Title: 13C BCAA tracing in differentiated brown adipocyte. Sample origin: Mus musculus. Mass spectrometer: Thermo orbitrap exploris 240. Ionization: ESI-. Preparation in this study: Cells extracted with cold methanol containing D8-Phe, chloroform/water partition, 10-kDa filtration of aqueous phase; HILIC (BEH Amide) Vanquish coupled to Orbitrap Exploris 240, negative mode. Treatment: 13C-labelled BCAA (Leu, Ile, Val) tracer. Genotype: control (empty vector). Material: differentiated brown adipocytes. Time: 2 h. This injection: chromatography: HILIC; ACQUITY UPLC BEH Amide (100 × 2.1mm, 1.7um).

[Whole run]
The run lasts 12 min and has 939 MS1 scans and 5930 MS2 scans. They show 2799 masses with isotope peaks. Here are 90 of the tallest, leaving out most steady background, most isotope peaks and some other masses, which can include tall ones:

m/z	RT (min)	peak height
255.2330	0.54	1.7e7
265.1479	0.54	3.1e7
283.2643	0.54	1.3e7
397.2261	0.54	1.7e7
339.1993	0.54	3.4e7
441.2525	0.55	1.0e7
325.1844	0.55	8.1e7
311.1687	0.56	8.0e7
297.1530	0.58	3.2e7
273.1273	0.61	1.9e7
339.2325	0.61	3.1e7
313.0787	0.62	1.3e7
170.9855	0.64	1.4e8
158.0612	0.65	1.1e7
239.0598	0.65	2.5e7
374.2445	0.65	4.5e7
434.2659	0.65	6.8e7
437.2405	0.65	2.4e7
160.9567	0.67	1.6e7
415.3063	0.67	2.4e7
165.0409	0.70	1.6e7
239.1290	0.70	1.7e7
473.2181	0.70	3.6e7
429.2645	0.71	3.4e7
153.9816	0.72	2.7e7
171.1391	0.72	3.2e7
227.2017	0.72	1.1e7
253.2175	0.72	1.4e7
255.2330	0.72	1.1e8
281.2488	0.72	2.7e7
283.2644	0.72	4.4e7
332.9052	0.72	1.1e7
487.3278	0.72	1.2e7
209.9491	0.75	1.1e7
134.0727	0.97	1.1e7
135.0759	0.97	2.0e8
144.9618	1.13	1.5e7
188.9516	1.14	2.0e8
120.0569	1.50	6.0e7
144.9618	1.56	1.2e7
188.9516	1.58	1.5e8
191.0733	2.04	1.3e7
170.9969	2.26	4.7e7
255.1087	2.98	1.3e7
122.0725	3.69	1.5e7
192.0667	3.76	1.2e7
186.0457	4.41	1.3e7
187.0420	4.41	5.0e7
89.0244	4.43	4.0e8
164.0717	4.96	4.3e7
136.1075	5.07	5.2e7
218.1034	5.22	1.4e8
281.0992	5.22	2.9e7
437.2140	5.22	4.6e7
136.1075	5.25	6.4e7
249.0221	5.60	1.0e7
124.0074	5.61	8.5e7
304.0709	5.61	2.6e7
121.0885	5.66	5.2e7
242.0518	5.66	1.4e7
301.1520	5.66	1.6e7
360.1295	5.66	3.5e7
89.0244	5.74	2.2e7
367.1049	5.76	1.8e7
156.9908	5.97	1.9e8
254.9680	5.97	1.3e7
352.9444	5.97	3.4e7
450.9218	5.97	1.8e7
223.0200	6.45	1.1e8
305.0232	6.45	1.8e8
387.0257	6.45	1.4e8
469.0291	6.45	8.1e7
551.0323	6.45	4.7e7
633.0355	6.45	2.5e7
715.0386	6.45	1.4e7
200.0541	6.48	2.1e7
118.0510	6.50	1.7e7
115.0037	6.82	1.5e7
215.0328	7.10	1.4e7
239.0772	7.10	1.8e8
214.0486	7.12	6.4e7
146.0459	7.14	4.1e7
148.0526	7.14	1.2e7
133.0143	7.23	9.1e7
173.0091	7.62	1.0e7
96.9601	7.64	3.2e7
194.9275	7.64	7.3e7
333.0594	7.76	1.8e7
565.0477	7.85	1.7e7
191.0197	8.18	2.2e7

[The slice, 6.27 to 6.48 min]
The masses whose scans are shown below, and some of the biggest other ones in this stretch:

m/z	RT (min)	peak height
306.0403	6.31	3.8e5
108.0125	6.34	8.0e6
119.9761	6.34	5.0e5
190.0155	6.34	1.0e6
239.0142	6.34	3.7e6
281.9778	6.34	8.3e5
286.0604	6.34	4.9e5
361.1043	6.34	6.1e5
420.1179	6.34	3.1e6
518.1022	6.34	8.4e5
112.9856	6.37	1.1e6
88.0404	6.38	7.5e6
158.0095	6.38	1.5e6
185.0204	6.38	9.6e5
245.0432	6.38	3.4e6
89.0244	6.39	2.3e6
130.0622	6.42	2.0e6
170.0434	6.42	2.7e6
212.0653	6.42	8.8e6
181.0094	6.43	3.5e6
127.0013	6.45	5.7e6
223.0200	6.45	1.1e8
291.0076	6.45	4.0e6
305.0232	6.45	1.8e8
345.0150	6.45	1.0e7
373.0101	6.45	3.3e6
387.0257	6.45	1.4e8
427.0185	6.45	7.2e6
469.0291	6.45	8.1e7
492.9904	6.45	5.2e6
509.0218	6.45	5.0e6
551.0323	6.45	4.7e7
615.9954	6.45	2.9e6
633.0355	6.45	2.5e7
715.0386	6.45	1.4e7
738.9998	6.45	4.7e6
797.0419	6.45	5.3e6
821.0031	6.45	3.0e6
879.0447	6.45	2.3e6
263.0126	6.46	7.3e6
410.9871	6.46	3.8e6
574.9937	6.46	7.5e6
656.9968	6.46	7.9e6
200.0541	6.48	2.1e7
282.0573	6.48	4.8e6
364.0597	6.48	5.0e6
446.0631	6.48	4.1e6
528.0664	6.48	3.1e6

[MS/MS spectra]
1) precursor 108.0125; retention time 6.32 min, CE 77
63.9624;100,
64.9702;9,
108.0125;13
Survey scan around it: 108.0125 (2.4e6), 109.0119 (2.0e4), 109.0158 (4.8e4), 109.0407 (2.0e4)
[M-H]- of C2H7NO2S, probably Hypotaurine, NCCS(=O)O. Confidence 0.72.
Structure candidates for C2H7NO2S [M-H]-, most likely first: 72% Hypotaurine, NCCS(=O)O; 13% [methyl(sulfino)amino]methane, CN(C)S(=O)O; 3% CCN[SH](=O)=O; 12% other
Peak assignments: 64.9702: HO2S-; 108.0125: C2H6NO2S- (precursor)

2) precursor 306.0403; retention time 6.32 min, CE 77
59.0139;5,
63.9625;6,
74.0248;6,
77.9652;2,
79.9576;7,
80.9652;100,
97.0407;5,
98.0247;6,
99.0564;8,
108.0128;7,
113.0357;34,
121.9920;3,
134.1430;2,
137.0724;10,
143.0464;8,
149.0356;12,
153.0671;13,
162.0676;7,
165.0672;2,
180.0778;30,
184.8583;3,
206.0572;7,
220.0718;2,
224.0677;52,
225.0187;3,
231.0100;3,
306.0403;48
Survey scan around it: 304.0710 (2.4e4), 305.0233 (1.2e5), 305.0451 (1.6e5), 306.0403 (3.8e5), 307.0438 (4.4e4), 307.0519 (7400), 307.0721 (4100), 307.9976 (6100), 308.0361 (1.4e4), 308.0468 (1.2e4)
The ion is C9H12N3O7S-. Confidence 0.97. Likely class: Carboxylic acids and derivatives.
Peak assignments: 59.0139: C2H3O2-; 74.0248: C2H4NO2-; 80.9652: HO3S-; 97.0407: C4H5N2O-; 98.0247: C4H4NO2-; 99.0564: C4H7N2O-; 108.0128: C2H6NO2S-; 113.0357: C4H5N2O2-; 137.0724: C7H9N2O-; 143.0464: C5H7N2O3-; 149.0356: C7H5N2O2-; 153.0671: C7H9N2O2-; 162.0676: C8H8N3O-; 180.0778: C8H10N3O2-; 206.0572: C9H8N3O3-; 224.0677: C9H10N3O4-; 306.0403: C9H12N3O7S- (precursor)

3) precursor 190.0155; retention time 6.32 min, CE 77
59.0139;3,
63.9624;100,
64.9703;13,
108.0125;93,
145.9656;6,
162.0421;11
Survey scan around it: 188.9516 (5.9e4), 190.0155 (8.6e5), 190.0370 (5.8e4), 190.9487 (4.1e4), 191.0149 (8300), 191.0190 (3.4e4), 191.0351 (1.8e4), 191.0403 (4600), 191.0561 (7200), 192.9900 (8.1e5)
Elutes with scan 1, and together they fit one molecule, C2H7NO2S, as [M-H]- there and [M-H+CH3COONa]- here. From this scan alone: Best ion formula, uncertain: C4H7F3NO2S-. Confidence 0.57.
Structure candidates for C4H8F3NO2S [M-H]-, most likely first: 11% 2,2,2-trifluoro-N,N-dimethylethanesulfonamide, CN(C)S(=O)(=O)CC(F)(F)F; 7% CN(C)S(=O)(=O)C(F)C(F)F (in silico); 82% other
Peak assignments: 64.9703: HO2S-; 108.0125: C2H6NO2S-

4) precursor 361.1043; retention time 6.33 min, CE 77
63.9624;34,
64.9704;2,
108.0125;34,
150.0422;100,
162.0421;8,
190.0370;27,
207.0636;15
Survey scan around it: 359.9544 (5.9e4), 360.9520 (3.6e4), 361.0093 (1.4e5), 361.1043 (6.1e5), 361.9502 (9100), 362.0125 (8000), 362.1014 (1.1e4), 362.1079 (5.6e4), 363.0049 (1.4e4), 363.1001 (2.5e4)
Low-mass fragments fit 162.0421 C6H4N5O-. Candidate ion formulas, none certain: C18H21N2O2S2-, score 0.21. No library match.

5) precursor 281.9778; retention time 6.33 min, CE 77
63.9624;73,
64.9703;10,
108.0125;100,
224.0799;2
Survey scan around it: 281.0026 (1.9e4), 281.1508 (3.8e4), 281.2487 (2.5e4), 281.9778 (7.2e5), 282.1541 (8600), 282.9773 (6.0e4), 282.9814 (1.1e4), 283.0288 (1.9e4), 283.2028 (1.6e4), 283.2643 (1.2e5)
Reads as calcium adduct ion (CaC5H8NO10-). Confidence 0.54.

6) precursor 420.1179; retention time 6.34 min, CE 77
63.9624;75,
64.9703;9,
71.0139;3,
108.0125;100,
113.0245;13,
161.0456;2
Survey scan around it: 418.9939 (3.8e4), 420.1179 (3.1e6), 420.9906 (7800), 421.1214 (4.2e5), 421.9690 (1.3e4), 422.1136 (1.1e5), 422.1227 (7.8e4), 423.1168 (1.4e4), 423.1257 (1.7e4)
Low-mass fragments fit 113.0245 C5H5O3-. Candidate ion formulas, none certain: C13H26NO12S-, score 0.42. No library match.

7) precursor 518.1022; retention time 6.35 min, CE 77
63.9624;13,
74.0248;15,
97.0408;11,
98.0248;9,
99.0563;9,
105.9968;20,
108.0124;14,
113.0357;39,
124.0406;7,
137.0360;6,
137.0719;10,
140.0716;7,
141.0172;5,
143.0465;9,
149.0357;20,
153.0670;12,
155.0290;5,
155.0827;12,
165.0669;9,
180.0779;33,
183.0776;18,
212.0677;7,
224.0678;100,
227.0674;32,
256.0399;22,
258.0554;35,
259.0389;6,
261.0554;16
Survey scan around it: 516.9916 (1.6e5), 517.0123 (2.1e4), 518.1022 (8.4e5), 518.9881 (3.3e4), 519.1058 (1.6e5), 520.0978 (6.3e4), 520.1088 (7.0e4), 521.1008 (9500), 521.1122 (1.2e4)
Likely formula C18H25N5O9S2 ([M-H]-, ion C18H24N5O9S2-). Confidence 0.78.
Structure candidates for C18H25N5O9S2 [M-H]-, most likely first: 13% N#CCCC(=O)NC(CSSCC(NC(=O)CCC=O)C(=O)NCC(=O)O)C(=O)NCC(=O)O (in silico); 87% other
Peak assignments: 74.0248: C2H4NO2-; 97.0408: C4H5N2O-; 98.0248: C4H4NO2-; 99.0563: C4H7N2O-; 105.9968: C2H4NO2S-; 108.0124: C2H6NO2S-; 113.0357: C4H5N2O2-; 124.0406: C6H6NO2-; 137.0360: C6H5N2O2-; 137.0719: C7H9N2O-; 140.0716: C7H10NO2-; 141.0172: C2H9N2OS2-; 143.0465: C5H7N2O3-; 149.0357: C7H5N2O2-; 153.0670: C7H9N2O2-; 155.0290: C6H7N2OS-; 155.0827: C7H11N2O2-; 165.0669: C8H9N2O2-; 180.0779: C8H10N3O2-; 183.0776: C8H11N2O3-; 212.0677: C8H10N3O4-; 224.0678: C9H10N3O4-

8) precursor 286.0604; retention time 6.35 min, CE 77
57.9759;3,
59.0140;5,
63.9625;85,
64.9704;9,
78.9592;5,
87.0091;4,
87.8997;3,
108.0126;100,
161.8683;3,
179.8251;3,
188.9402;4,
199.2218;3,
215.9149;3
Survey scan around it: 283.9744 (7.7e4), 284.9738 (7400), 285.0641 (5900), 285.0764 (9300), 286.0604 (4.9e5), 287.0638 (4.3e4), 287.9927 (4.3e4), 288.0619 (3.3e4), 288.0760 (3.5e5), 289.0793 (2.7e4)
Candidate ion formulas, none certain: C8H16NO8S-, score 0.76. Assuming C8H16NO8S-: assigned product ions: 108.0126 C2H6NO2S-, 64.9704 HO2S-, 59.0140 C2H3O2-. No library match.

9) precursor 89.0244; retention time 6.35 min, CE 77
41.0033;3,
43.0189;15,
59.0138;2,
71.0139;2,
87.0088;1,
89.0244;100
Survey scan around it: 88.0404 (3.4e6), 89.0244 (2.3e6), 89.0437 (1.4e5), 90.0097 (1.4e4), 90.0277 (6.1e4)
The ion is C3H5O3-. Confidence 1.00.
Peak assignments: 41.0033: C2HO-; 43.0189: C2H3O-; 59.0138: C2H3O2-; 71.0139: C3H3O2-; 89.0244: C3H5O3- (precursor)

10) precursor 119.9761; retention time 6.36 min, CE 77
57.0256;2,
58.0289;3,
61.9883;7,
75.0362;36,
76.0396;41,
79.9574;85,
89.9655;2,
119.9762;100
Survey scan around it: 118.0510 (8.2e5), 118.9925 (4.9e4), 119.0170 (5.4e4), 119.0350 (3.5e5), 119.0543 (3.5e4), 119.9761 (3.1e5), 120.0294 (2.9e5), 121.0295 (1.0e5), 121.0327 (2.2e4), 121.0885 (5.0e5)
Likely formula C2H3NO3S ([M-H]-, ion C2H2NO3S-). Confidence 0.99. Likely class: Organic sulfonic acids and derivatives.
Structure candidates for C2H3NO3S [M-H]-, most likely first: 38% cyanomethanesulfonic acid, N#CCS(=O)(=O)O; 4% 1H-azirine-2-sulfonic acid, O=S(=O)(O)C1=CN1; 58% other

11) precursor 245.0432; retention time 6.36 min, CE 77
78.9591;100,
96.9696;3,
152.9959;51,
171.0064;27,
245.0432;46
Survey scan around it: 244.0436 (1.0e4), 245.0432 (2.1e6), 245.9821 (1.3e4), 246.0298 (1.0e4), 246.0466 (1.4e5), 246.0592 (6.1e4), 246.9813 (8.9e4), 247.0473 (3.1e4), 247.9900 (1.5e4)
The ion is C6H14O8P-. Confidence 1.00.
Peak assignments: 78.9591: O3P-; 152.9959: C3H6O5P-; 171.0064: C3H8O6P-; 245.0432: C6H14O8P- (precursor)

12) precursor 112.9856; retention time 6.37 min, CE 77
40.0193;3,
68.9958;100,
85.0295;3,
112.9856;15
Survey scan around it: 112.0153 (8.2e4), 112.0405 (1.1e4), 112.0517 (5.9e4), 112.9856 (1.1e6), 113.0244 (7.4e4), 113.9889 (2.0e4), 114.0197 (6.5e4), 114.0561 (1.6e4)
[M-H]- of C2HF3O2, probably Trifluoroacetic acid, O=C(O)C(F)(F)F. Confidence 0.82. Likely class: Carboxylic acids and derivatives.
Structure candidates for C2HF3O2 [M-H]-, most likely first: 82% Trifluoroacetic acid, O=C(O)C(F)(F)F; 18% other
Peak assignments: 68.9958: CF3-; 112.9856: C2F3O2- (precursor)

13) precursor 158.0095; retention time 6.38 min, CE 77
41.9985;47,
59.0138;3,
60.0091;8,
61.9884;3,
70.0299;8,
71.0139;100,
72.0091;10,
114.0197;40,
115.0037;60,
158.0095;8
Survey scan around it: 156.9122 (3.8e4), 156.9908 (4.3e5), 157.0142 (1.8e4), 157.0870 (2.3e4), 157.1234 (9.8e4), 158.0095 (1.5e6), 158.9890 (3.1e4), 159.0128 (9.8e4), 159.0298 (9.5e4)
The ion is C5H4NO5-. Confidence 1.00. Likely class: Carboxylic acids and derivatives.
Peak assignments: 41.9985: CNO-; 60.0091: CH2NO2-; 70.0299: C3H4NO-; 71.0139: C3H3O2-; 72.0091: C2H2NO2-; 114.0197: C4H4NO3-; 115.0037: C4H3O4-; 158.0095: C5H4NO5- (precursor)

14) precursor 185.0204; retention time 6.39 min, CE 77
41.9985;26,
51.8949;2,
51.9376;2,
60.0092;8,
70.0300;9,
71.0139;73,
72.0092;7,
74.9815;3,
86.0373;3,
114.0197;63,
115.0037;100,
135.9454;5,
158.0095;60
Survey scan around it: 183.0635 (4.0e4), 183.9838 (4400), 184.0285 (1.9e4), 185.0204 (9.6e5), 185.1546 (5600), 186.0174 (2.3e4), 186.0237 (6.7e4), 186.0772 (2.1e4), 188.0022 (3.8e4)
Likely formula C6H6N2O5 ([M-H]-, ion C6H5N2O5-). Confidence 0.99. Likely class: Carboxylic acids and derivatives.
Structure candidates for C6H6N2O5 [M-H]-, most likely first: 20% N#CC(=O)NC(CC(=O)O)C(=O)O (in silico); 3% [C-]#[N+]C(=O)NC(CC(=O)O)C(=O)O (in silico); 77% other
Peak assignments: 41.9985: CNO-; 60.0092: CH2NO2-; 70.0300: C3H4NO-; 71.0139: C3H3O2-; 72.0092: C2H2NO2-; 114.0197: C4H4NO3-; 115.0037: C4H3O4-; 158.0095: C5H4NO5-

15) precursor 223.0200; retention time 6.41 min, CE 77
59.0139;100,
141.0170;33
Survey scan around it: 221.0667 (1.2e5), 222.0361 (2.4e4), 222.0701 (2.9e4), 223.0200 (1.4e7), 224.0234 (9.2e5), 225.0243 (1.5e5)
Reads as salt cluster ion (C6H9O6Na2-). Confidence 0.97.

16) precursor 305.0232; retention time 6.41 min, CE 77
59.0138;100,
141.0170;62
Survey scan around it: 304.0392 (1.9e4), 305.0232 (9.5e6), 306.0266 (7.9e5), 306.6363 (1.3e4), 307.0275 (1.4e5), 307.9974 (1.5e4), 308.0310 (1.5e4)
Reads as salt cluster ion (C8H12O8Na3-). Confidence 0.97.

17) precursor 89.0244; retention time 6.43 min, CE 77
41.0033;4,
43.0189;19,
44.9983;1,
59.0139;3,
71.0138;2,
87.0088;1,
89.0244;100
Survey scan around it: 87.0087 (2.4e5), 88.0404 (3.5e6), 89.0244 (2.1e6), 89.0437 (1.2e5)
The ion is C3H5O3-. Confidence 1.00.
Peak assignments: 41.0033: C2HO-; 43.0189: C2H3O-; 59.0139: C2H3O2-; 71.0138: C3H3O2-; 89.0244: C3H5O3- (precursor)

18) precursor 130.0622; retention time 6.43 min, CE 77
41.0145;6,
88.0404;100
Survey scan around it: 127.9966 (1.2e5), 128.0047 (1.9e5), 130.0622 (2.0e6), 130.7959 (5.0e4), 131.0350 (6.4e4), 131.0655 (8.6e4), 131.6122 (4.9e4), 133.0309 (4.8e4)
Likely formula C4H9N3O2 ([M-H]-, ion C4H8N3O2-). Confidence 0.99. Likely class: Carboxylic acids and derivatives.
Structure candidates for C4H9N3O2 [M-H]-, most likely first: 42% Creatine, CN(CC(=O)O)C(=N)N; 8% 2-carbamimidamidopropanoic acid, CC(NC(=N)N)C(=O)O; 50% other
Peak assignments: 88.0404: C3H6NO2-

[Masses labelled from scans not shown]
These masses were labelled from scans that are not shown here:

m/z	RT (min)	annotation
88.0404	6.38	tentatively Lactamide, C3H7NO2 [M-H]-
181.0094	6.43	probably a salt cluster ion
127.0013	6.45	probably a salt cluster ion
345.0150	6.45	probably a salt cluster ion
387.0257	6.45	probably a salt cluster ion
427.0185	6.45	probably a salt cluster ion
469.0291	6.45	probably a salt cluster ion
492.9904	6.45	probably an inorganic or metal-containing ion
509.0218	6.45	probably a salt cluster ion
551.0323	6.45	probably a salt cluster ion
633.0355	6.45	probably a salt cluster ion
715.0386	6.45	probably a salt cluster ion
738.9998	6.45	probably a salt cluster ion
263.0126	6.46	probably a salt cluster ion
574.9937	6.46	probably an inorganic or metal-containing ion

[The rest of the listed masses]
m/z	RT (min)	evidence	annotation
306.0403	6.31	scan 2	C9H12N3O7S-
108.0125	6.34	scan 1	likely Hypotaurine, C2H7NO2S [M-H]-
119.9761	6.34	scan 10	probably C2H3NO3S [M-H]-
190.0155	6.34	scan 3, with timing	tentatively C4H7F3NO2S-, though it may just be [M-H+CH3COONa]- of the molecule that gives 108.0125 (likely Hypotaurine)
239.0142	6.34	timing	probably [2M+Na-2H]- of the molecule that gives 108.0125 (likely Hypotaurine)
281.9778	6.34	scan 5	probably a calcium adduct ion
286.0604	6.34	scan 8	no label
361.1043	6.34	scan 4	no label
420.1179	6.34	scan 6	no label
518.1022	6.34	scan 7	probably C18H25N5O9S2 [M-H]-
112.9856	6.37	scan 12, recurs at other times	likely Trifluoroacetic acid, C2HF3O2 [M-H]-, usually a lab contaminant (perhaps background, or a peak's tail)
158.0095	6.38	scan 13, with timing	C5H4NO5-, probably an in-source fragment of the molecule that gives 185.0204 (C6H6N2O5)
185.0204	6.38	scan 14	probably C6H6N2O5 [M-H]-
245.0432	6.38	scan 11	C6H14O8P-
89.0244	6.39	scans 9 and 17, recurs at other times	C3H5O3- (perhaps background, or a peak's tail)
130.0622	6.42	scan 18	probably C4H9N3O2 [M-H]-
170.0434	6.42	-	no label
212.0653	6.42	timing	probably [M-H+CH3COONa]- of the molecule that gives 130.0622 (C4H9N3O2)
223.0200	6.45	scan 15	probably a salt cluster ion
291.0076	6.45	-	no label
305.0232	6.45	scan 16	probably a salt cluster ion
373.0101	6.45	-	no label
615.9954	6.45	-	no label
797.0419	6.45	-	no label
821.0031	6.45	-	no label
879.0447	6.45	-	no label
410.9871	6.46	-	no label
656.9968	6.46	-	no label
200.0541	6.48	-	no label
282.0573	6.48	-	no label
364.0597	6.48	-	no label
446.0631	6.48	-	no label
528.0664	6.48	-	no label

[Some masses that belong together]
- At 6.34 min, 2 masses probably come from one molecule, likely Hypotaurine (C2H7NO2S): 108.0125 [M-H]- and 239.0142 [2M+Na-2H]-.
- At 6.38 min, 2 masses probably come from one molecule, C6H6N2O5: 185.0204 [M-H]- and 158.0095 fragment.
- At 6.42 min, 2 masses probably come from one molecule, C4H9N3O2: 130.0622 [M-H]- and 212.0653 [M-H+CH3COONa]-.